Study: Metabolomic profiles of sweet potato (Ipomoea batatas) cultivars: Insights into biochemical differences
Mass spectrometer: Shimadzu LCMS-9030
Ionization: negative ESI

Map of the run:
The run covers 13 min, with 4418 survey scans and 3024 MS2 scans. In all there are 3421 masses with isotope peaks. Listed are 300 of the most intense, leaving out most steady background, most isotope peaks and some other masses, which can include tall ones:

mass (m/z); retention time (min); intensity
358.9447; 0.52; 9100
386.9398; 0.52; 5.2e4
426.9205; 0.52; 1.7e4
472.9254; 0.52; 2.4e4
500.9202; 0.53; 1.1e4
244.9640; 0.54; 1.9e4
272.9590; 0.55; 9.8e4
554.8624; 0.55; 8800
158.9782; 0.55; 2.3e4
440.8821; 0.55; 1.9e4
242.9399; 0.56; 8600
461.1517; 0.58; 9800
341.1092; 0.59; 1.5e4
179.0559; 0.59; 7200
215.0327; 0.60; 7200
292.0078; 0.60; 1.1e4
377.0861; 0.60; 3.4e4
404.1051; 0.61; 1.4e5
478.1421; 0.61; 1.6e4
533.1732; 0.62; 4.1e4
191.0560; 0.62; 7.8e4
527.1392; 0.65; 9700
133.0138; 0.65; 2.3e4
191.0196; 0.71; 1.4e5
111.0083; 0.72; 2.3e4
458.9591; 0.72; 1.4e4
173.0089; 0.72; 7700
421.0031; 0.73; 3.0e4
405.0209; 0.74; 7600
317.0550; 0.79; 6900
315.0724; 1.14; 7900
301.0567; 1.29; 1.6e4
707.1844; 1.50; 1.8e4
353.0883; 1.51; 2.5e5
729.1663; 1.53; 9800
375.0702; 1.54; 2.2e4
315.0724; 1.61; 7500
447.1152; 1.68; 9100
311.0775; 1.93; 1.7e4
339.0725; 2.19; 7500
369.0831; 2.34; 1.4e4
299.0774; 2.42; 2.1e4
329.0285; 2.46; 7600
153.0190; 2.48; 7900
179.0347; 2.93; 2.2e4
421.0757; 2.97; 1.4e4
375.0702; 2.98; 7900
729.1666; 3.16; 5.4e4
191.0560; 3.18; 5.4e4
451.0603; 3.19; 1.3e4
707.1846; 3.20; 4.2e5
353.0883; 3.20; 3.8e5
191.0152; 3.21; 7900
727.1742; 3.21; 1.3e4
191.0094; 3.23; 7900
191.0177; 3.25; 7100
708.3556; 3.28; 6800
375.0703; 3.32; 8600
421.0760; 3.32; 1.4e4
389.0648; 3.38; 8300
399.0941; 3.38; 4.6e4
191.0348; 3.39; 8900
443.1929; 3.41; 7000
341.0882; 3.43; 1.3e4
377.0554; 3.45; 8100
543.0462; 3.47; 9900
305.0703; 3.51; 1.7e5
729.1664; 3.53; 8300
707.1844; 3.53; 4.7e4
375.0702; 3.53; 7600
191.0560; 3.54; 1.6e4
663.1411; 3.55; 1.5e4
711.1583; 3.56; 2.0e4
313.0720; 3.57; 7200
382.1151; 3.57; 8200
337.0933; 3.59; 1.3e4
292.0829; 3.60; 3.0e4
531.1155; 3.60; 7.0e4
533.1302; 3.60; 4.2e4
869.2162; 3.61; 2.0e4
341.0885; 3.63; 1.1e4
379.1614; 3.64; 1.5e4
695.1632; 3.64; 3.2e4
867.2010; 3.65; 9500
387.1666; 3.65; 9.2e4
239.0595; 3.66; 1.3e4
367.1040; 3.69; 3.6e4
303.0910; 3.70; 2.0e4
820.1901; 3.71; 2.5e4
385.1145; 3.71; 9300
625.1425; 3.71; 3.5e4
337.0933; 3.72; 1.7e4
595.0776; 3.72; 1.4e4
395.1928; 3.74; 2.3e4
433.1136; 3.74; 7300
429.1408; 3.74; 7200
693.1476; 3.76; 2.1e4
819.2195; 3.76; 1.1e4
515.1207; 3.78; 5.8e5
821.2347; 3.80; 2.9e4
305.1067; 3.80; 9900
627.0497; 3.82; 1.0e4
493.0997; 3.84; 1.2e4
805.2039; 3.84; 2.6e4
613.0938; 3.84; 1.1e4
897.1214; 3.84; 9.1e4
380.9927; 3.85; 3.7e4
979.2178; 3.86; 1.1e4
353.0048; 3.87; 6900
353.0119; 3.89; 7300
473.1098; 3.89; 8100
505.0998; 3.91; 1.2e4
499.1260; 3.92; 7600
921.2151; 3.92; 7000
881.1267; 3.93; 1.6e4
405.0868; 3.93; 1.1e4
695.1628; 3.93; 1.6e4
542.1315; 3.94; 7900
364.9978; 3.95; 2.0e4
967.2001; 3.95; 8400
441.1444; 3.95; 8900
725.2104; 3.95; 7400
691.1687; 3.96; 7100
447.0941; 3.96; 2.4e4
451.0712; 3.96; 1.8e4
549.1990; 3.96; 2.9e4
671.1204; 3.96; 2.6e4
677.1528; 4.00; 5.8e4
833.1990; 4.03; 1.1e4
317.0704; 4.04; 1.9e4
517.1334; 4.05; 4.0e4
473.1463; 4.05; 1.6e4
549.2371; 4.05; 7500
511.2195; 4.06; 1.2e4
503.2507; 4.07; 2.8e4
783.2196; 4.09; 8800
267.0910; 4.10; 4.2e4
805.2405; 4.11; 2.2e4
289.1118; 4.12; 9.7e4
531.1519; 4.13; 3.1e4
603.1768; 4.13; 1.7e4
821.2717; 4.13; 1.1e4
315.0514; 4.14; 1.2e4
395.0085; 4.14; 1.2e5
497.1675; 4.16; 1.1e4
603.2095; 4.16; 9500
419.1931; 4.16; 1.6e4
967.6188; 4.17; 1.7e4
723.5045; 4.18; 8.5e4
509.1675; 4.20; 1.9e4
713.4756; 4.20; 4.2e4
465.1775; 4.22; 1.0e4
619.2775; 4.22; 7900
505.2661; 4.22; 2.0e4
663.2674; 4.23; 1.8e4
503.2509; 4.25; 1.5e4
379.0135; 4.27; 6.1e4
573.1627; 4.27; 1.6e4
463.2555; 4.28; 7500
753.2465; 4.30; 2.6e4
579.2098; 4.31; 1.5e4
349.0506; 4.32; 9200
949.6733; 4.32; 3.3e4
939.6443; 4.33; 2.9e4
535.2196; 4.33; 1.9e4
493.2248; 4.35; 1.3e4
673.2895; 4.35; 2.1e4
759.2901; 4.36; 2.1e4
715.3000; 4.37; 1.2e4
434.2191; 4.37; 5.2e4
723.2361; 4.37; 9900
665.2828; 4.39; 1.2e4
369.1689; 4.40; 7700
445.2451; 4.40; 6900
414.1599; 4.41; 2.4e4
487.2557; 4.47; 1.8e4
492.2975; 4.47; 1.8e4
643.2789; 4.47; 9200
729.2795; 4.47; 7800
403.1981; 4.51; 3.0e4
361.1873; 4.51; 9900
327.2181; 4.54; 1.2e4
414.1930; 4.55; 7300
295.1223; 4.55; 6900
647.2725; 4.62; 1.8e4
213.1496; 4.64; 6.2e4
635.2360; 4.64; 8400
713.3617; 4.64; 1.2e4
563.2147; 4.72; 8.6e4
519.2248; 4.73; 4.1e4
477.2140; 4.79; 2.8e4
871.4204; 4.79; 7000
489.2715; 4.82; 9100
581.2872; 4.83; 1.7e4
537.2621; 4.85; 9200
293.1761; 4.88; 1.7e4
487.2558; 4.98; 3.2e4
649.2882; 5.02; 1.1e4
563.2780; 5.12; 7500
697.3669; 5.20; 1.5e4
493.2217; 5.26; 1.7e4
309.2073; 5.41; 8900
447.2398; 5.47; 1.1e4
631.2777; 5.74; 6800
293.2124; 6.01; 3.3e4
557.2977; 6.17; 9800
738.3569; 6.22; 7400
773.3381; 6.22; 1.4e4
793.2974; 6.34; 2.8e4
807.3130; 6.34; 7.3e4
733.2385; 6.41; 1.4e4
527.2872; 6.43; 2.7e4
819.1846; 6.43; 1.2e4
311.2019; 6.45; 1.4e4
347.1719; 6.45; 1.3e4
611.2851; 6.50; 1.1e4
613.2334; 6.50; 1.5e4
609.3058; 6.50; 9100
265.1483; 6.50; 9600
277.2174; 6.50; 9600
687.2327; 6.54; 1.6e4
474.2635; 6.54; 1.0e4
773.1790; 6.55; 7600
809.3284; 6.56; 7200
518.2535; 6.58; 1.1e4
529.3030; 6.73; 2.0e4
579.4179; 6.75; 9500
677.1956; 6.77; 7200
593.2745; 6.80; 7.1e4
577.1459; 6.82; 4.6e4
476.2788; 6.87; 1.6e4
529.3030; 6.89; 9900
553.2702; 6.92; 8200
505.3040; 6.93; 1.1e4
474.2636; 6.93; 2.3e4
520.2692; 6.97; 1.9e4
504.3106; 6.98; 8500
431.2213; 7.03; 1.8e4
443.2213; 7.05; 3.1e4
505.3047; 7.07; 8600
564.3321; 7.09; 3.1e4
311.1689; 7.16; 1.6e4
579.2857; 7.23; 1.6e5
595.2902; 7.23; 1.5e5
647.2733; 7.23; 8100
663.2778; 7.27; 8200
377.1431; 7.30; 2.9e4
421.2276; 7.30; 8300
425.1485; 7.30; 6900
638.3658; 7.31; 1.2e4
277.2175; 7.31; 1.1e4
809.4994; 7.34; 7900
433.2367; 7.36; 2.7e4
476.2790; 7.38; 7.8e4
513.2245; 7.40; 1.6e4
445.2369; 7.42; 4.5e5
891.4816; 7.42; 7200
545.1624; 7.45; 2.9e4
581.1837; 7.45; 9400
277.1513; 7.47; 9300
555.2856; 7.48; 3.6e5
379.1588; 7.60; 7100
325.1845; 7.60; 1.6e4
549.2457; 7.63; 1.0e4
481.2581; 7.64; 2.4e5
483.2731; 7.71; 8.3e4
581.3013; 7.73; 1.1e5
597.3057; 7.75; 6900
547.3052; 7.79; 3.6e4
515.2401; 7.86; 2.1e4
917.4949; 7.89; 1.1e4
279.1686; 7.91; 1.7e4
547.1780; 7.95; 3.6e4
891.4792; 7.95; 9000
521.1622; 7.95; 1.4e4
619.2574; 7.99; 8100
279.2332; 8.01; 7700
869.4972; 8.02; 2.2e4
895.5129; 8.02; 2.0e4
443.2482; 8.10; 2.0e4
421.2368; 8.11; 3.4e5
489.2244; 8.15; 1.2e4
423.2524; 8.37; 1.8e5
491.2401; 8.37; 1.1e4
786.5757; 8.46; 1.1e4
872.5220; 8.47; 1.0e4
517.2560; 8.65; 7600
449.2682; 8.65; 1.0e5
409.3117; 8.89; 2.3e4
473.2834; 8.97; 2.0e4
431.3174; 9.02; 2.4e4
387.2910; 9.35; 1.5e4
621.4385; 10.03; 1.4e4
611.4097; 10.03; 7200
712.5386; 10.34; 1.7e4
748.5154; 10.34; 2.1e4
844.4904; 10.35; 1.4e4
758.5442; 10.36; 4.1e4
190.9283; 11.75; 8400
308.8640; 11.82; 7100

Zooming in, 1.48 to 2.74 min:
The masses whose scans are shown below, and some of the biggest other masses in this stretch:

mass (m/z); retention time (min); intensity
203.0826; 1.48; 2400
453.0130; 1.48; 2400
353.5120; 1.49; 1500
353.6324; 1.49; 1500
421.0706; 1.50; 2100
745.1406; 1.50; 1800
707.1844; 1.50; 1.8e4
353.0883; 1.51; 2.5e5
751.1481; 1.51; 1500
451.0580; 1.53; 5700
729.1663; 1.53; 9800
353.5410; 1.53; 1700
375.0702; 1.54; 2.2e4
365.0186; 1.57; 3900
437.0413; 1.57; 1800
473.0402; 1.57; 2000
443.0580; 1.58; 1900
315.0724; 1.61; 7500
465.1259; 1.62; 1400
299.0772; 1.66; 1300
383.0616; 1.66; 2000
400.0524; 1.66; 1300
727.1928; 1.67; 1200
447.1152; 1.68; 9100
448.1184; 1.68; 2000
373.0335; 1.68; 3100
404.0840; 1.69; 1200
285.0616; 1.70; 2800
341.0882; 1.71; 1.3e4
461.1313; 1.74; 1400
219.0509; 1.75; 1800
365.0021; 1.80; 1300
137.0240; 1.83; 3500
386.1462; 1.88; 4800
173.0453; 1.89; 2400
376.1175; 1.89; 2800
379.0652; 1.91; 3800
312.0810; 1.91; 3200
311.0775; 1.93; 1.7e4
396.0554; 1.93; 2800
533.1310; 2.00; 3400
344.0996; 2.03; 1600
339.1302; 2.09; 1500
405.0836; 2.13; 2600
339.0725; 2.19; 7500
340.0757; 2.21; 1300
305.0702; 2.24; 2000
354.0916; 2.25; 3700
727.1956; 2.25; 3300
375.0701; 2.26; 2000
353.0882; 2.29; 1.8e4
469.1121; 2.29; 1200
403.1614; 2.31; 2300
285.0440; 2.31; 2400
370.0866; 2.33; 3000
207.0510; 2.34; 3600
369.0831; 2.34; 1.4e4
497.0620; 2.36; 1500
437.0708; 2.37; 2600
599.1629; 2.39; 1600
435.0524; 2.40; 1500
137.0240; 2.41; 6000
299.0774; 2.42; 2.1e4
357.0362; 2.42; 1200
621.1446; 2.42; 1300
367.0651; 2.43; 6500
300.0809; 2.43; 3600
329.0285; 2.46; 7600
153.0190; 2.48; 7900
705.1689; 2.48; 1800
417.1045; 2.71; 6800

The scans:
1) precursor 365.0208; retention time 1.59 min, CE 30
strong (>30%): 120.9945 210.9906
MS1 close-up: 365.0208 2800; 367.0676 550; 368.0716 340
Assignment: Ion C12H13O11S-, likely [M-H]- of C12H14O11S; structure open. This scan alone may not settle the call.
Fragment ions: 210.9906 = C5H7O7S-

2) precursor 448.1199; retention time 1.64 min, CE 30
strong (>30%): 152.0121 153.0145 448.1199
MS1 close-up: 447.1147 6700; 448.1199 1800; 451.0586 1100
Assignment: Tentatively O=C(O)c1cc(OC2OC(CO)C(O)C(O)C2OC2OCC(O)(CO)C2O)ccc1O or a related isomer (C18H24O13, [M-H]-). The selected precursor is its M+1 isotope peak.

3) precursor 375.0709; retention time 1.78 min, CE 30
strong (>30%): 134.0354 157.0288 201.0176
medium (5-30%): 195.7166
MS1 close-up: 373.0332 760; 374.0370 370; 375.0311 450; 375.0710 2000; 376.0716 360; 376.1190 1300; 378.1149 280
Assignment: [M+Na-2H]- of C16H18O9; probably Chlorogenic Acid, O=C(C=Cc1ccc(O)c(O)c1)OC1CC(O)(C(=O)O)CC(O)C1O or a near isomer. Another ion of the same compound would help confirm this.
Fragment ions: 201.0176 = C9H6NaO4-

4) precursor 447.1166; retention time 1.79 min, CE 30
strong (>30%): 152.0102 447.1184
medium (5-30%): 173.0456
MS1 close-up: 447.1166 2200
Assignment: Tentative composition C18H23O13-. This scan alone may not settle the call.

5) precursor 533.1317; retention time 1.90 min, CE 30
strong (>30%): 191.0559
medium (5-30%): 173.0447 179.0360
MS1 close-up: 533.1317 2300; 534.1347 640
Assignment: Ion C25H25O13-, likely [M-H]- of C25H26O13; structure open.
Fragment ions: 191.0559 = C7H11O6-; 173.0447 = C7H9O5-

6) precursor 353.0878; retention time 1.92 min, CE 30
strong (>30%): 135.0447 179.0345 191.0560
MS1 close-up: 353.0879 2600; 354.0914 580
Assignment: Appears at about the same time as scan 3, and together they fit one molecule, C16H18O9, as [M+Na-2H]- there and [M-H]- here. [M-H]- of C16H18O9, probably Chlorogenic Acid, O=C(C=Cc1ccc(O)c(O)c1)OC1CC(O)(C(=O)O)CC(O)C1O.
Possible structures for C16H18O9 [M-H]- (probability): 86% Chlorogenic Acid, O=C(C=Cc1ccc(O)c(O)c1)OC1CC(O)(C(=O)O)CC(O)C1O; 4% Cryptochlorogenic acid, O=C(C=Cc1ccc(O)c(O)c1)OC1C(O)CC(O)(C(=O)O)CC1O; 10% none of these
Fragment ions: 191.0560 = C7H11O6- quinate; 179.0345 = C9H7O4- caffeate; 135.0447 = C8H7O2- (*C=Cc1ccc(O)c(O)c1)

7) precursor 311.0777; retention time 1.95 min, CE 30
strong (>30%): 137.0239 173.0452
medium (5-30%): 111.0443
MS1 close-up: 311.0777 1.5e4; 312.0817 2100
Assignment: Ion formula C14H15O8-; adduct and structure open. Class: Organooxygen compounds.
Fragment ions: 173.0452 = C7H9O5-; 137.0239 = C7H5O3-; 111.0443 = C6H7O2-

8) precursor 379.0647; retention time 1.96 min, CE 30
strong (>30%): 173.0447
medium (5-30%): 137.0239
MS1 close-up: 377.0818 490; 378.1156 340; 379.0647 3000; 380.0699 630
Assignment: Ion C15H16NaO10-, likely [M-H+HCOONa]- of C14H16O8; structure open. Another ion of the same compound would help confirm this.
Fragment ions: 173.0447 = C7H9O5-; 137.0239 = C7H5O3-

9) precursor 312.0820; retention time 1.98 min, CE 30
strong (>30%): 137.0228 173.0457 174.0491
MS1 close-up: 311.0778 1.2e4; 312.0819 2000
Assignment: Tentative composition C14H15O8-. The selected precursor is its M+1 isotope peak.

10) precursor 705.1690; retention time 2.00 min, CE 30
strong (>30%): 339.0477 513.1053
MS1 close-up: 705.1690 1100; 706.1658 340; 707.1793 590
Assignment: Tentative composition C32H33O18-. Another ion of the same compound would help confirm this.
Fragment ions: 513.1053 = C25H21O12-

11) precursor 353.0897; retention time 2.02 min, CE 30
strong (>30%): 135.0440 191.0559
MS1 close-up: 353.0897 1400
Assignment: [M-H]- of C16H18O9, probably Chlorogenic Acid, O=C(C=Cc1ccc(O)c(O)c1)OC1CC(O)(C(=O)O)CC(O)C1O.
Possible structures for C16H18O9 [M-H]- (probability): 84% Chlorogenic Acid, O=C(C=Cc1ccc(O)c(O)c1)OC1CC(O)(C(=O)O)CC(O)C1O; 4% Cryptochlorogenic acid, O=C(C=Cc1ccc(O)c(O)c1)OC1C(O)CC(O)(C(=O)O)CC1O; 12% none of these
Fragment ions: 191.0559 = C7H11O6- quinate; 135.0440 = C8H7O2- (*C=Cc1ccc(O)c(O)c1)

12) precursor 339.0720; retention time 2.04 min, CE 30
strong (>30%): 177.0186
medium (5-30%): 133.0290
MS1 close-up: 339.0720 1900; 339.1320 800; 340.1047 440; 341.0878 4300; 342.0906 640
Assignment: Tentatively Esculin, O=c1ccc2cc(OC3OC(CO)C(O)C(O)C3O)c(O)cc2o1 or a related isomer (C15H16O9, [M-H]-).
Fragment ions: 177.0186 = C9H5O4-; 133.0290 = C8H5O2-

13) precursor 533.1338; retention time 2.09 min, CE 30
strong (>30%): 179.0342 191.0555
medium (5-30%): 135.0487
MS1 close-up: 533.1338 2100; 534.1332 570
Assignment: Ion C25H25O13-, likely [M-H]- of C25H26O13; structure open. Class: Organooxygen compounds.
Fragment ions: 191.0555 = C7H11O6-; 179.0342 = C9H7O4-

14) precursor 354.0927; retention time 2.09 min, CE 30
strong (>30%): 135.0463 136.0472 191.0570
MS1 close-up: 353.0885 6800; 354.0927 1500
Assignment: Ion formula C16H17O9-; adduct and structure open. The selected precursor is its M+1 isotope peak.

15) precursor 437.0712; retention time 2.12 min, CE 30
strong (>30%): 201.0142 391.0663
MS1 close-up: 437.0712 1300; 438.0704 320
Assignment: Tentative composition C17H18NaO12-. Another ion of the same compound would help confirm this.

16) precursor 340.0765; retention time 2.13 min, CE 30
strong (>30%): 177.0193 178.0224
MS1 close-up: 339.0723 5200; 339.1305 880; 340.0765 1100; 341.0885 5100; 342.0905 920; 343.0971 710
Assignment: Ion formula C15H15O9-; adduct and structure open. The selected precursor is its M+1 isotope peak.

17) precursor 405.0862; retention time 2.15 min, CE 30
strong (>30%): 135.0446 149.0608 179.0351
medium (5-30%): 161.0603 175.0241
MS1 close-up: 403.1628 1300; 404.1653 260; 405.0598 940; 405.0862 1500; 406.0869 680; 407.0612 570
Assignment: Unknown.

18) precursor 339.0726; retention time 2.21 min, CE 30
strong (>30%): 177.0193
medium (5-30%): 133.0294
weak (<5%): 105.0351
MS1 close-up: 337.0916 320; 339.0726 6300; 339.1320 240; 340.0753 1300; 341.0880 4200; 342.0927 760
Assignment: Tentatively Esculin, O=c1ccc2cc(OC3OC(CO)C(O)C(O)C3O)c(O)cc2o1 or a related isomer (C15H16O9, [M-H]-). Class: Coumarins and derivatives.
Fragment ions: 177.0193 = C9H5O4-; 133.0294 = C8H5O2-

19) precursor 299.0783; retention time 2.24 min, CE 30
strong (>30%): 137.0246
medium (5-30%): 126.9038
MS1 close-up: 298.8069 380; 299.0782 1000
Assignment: Ion C13H15O8-, likely [M-H]- of C13H16O8; structure open. This scan alone may not settle the call.
Possible structures for C13H16O8 [M-H]- (probability): 10% glucosyl salicylate, O=C(OC1OC(CO)C(O)C(O)C1O)c1ccccc1O; 3% O=C(O)c1cccc(OC2OC(CO)C(O)C(O)C2O)c1; 3% 1-(4-Hydroxybenzoyl)glucose, O=C(OC1OC(CO)C(O)C(O)C1O)c1ccc(O)cc1; 84% none of these
Fragment ions: 137.0246 = C7H5O3-

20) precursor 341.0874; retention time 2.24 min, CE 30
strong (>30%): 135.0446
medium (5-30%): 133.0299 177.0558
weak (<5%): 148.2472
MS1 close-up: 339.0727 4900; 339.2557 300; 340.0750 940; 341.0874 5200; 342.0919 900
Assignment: Ion C15H17O9-, likely [M-H]- of C15H18O9; structure open. This scan alone may not settle the call.
Possible structures for C15H18O9 [M-H]- (probability): 28% Caffeic acid hexoside, O=C(C=Cc1ccc(O)c(O)c1)OC1OC(CO)C(O)C(O)C1O; 7% Caffeic acid 3-glucoside, O=C(O)C=Cc1ccc(O)c(OC2OC(CO)C(O)C(O)C2O)c1; 3% O=C(O)C=Cc1cc(O)cc(OC2OC(CO)C(O)C(O)C2O)c1; 3% Glucocaffeic acid, O=C(O)C=Cc1ccc(OC2OC(CO)C(O)C(O)C2O)c(O)c1; 59% none of these
Fragment ions: 177.0558 = C10H9O3-; 135.0446 = C8H7O2-; 133.0299 = C8H5O2-

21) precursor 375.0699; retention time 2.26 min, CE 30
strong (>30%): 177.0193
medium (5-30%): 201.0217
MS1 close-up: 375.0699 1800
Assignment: [M+Na-2H]- of C16H18O9; best candidate, uncertain: Cryptochlorogenic acid, O=C(C=Cc1ccc(O)c(O)c1)OC1C(O)CC(O)(C(=O)O)CC1O. Class: Organooxygen compounds. Another ion of the same compound would help confirm this.
Fragment ions: 177.0193 = C9H5O4-

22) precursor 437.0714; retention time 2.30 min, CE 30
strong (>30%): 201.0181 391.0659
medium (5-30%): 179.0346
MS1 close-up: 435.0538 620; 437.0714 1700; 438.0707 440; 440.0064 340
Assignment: Tentative composition C17H18NaO12-. Another ion of the same compound would help confirm this.
Fragment ions: 391.0659 = C16H16NaO10- (CH2O2 lost); 179.0346 = C9H7O4-

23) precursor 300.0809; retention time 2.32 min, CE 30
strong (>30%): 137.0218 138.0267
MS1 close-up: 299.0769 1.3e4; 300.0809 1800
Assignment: Tentative composition C13H15O8-. The selected precursor is its M+1 isotope peak.

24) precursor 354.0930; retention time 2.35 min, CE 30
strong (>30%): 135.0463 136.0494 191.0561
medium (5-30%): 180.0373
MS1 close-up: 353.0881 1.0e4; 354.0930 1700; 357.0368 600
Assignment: Ion formula C16H17O9-; adduct and structure open. The selected precursor is its M+1 isotope peak.

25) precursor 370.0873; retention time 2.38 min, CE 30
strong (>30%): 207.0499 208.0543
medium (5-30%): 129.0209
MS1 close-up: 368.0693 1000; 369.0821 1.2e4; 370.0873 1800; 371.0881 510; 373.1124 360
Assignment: Ion C16H17O10-, likely [M-H]- of C16H18O10; structure open. The selected precursor is its M+1 isotope peak.

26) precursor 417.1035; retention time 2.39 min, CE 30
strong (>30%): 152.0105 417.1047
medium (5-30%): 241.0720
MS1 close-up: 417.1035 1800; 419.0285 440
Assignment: Ion C17H21O12-, likely [M-H]- of C17H22O12; structure open.
Possible structures for C17H22O12 [M-H]- (probability): 22% O=C(O)c1cc(OC2OCC(O)C(O)C2OC2OCC(O)(CO)C2O)ccc1O; 78% none of these
Fragment ions: 417.1047 = C17H21O12- precursor; 241.0720 = C11H13O6-; 152.0105 = C7H4O4-•

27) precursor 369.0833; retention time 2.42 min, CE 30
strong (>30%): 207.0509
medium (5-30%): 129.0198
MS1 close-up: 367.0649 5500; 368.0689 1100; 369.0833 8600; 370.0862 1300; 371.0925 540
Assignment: Ion C16H17O10-, likely [M-H]- of C16H18O10; structure open.
Possible structures for C16H18O10 [M-H]- (probability): 13% O=C(C=Cc1ccc(O)c(O)c1)OC1CC(O)(C(=O)O)C(O)C(O)C1O; 6% O=C(C=Cc1ccc(O)c(O)c1)OC1C(O)C(O)CC(O)(C(=O)O)C1O (in silico); 81% none of these
Fragment ions: 207.0509 = C7H11O7-; 129.0198 = C5H5O4-

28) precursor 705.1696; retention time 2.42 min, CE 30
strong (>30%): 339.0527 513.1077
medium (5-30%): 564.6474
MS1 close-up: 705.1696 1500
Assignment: Tentative composition C32H33O18-. This scan alone may not settle the call.
Possible structures for C32H34O18 [M-H]- (probability): 25% O=C(OC1CC(O)(C(=O)O)CC(O)C1O)C1=Cc2cc(O)c(O)cc2C(c2ccc(O)c(O)c2)C1C(=O)OC1CC(O)(C(=O)O)CC(O)C1O; 75% none of these
Fragment ions: 513.1077 = C18H25O17-

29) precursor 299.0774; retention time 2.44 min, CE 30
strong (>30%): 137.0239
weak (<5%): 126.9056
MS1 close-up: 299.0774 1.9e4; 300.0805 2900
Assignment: Ion C13H15O8-, likely [M-H]- of C13H16O8; structure open. This scan alone may not settle the call.
Fragment ions: 137.0239 = C7H5O3-

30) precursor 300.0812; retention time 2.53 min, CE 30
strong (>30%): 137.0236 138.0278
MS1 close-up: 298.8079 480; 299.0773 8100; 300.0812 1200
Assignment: Ion C13H15O8-, likely [M-H]- of C13H16O8; structure open. The selected precursor is its M+1 isotope peak.

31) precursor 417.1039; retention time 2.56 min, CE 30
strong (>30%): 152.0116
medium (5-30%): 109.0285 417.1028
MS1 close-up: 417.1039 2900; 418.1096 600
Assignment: Ion C17H21O12-, likely [M-H]- of C17H22O12; structure open.
Possible structures for C17H22O12 [M-H]- (probability): 13% O=C(O)c1cc(OC2OCC(O)C(O)C2OC2OCC(O)(CO)C2O)ccc1O; 87% none of these
Fragment ions: 417.1028 = C17H21O12- precursor; 152.0116 = C7H4O4-•; 109.0285 = C6H5O2-

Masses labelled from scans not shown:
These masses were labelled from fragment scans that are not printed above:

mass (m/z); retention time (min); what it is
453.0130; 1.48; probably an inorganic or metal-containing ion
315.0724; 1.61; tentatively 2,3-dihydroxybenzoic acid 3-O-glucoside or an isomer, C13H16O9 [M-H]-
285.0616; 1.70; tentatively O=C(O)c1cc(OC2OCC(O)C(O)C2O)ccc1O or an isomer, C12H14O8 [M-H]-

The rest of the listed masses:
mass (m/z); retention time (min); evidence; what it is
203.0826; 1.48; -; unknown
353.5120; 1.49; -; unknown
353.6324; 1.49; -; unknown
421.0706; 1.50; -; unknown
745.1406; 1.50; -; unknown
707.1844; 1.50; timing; probably [2M-H]- of the molecule that gives 353.0883 (likely Chlorogenic Acid)
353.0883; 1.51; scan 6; likely Chlorogenic Acid, C16H18O9 [M-H]-
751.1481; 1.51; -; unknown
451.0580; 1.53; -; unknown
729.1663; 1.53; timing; probably [2M+Na-2H]- of the molecule that gives 353.0883 (likely Chlorogenic Acid)
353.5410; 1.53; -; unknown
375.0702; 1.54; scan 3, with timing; probably [M+Na-2H]- of the molecule that gives 353.0883 (likely Chlorogenic Acid)
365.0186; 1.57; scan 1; probably C12H14O11S [M-H]-
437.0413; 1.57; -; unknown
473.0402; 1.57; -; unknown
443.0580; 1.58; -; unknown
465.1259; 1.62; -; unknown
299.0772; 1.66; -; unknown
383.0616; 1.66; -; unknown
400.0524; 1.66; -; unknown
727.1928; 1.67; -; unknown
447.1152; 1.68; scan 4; tentatively C18H23O13-
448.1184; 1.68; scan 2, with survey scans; probably an isotope peak of 447.1152
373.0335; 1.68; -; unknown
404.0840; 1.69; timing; probably [M+NO3]- of the molecule that gives 341.0882 (C15H18O9)
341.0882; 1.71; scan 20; probably C15H18O9 [M-H]-
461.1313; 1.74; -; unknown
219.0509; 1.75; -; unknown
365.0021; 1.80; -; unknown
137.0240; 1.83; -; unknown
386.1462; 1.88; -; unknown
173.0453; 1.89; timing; probably an in-source fragment of the molecule that gives 379.0652 (C14H16O8)
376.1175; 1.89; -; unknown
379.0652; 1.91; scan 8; probably C14H16O8 [M-H+HCOONa]-
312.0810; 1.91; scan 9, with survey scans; probably an isotope peak of 311.0775
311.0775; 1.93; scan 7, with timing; probably [M-H]- of the molecule that gives 379.0652 (C14H16O8)
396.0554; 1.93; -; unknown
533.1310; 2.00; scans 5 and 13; probably C25H26O13 [M-H]-
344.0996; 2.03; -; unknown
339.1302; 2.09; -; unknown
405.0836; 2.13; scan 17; unknown
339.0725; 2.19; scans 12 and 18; tentatively Esculin or an isomer, C15H16O9 [M-H]-
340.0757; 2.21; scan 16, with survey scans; probably an isotope peak of 339.0725
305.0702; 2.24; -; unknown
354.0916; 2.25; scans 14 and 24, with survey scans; probably an isotope peak of 353.0882
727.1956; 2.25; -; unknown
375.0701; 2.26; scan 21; tentatively Cryptochlorogenic acid, C16H18O9 [M+Na-2H]-
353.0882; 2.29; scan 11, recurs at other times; likely Chlorogenic Acid, C16H18O9 [M-H]- (perhaps background, or a peak's tail)
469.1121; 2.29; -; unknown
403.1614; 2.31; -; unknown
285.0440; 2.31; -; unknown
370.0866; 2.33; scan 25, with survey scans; probably an isotope peak of 369.0831
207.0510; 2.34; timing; probably an in-source fragment of the molecule that gives 369.0831 (C16H18O10)
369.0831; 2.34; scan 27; probably C16H18O10 [M-H]-
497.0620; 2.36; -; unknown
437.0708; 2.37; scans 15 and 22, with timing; probably [M-H+HCOONa]- of the molecule that gives 369.0831 (C16H18O10)
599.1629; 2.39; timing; probably [2M-H]- of the molecule that gives 299.0774 (C13H16O8)
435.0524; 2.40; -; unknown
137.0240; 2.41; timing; probably an in-source fragment of the molecule that gives 299.0774 (C13H16O8)
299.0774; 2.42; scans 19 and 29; probably C13H16O8 [M-H]-
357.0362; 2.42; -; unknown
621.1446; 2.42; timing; probably [2M+Na-2H]- of the molecule that gives 299.0774 (C13H16O8)
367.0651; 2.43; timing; probably [M-H+HCOONa]- of the molecule that gives 299.0774 (C13H16O8)
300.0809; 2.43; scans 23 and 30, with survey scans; probably an isotope peak of 299.0774
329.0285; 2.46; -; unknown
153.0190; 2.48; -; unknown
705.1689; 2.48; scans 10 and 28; tentatively C32H33O18-
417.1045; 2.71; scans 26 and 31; probably C17H22O12 [M-H]-

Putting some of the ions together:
- At 1.51 min, 4 masses probably come from one molecule, likely Chlorogenic Acid (C16H18O9): 353.0883 [M-H]-, 375.0702 [M+Na-2H]-, 707.1844 [2M-H]- and 729.1663 [2M+Na-2H]-.
- At 1.71 min, 2 masses probably come from one molecule, C15H18O9: 341.0882 [M-H]- and 404.0840 [M+NO3]-.
- At 1.91 min, 3 masses probably come from one molecule, C14H16O8: 379.0652 [M-H+HCOONa]-, 311.0775 [M-H]- and 173.0453 fragment.
- At 2.34 min, 3 masses probably come from one molecule, C16H18O10: 369.0831 [M-H]-, 437.0708 [M-H+HCOONa]- and 207.0510 fragment.
- At 2.42 min, 5 masses probably come from one molecule, C13H16O8: 299.0774 [M-H]-, 367.0651 [M-H+HCOONa]-, 599.1629 [2M-H]-, 621.1446 [2M+Na-2H]- and 137.0240 fragment.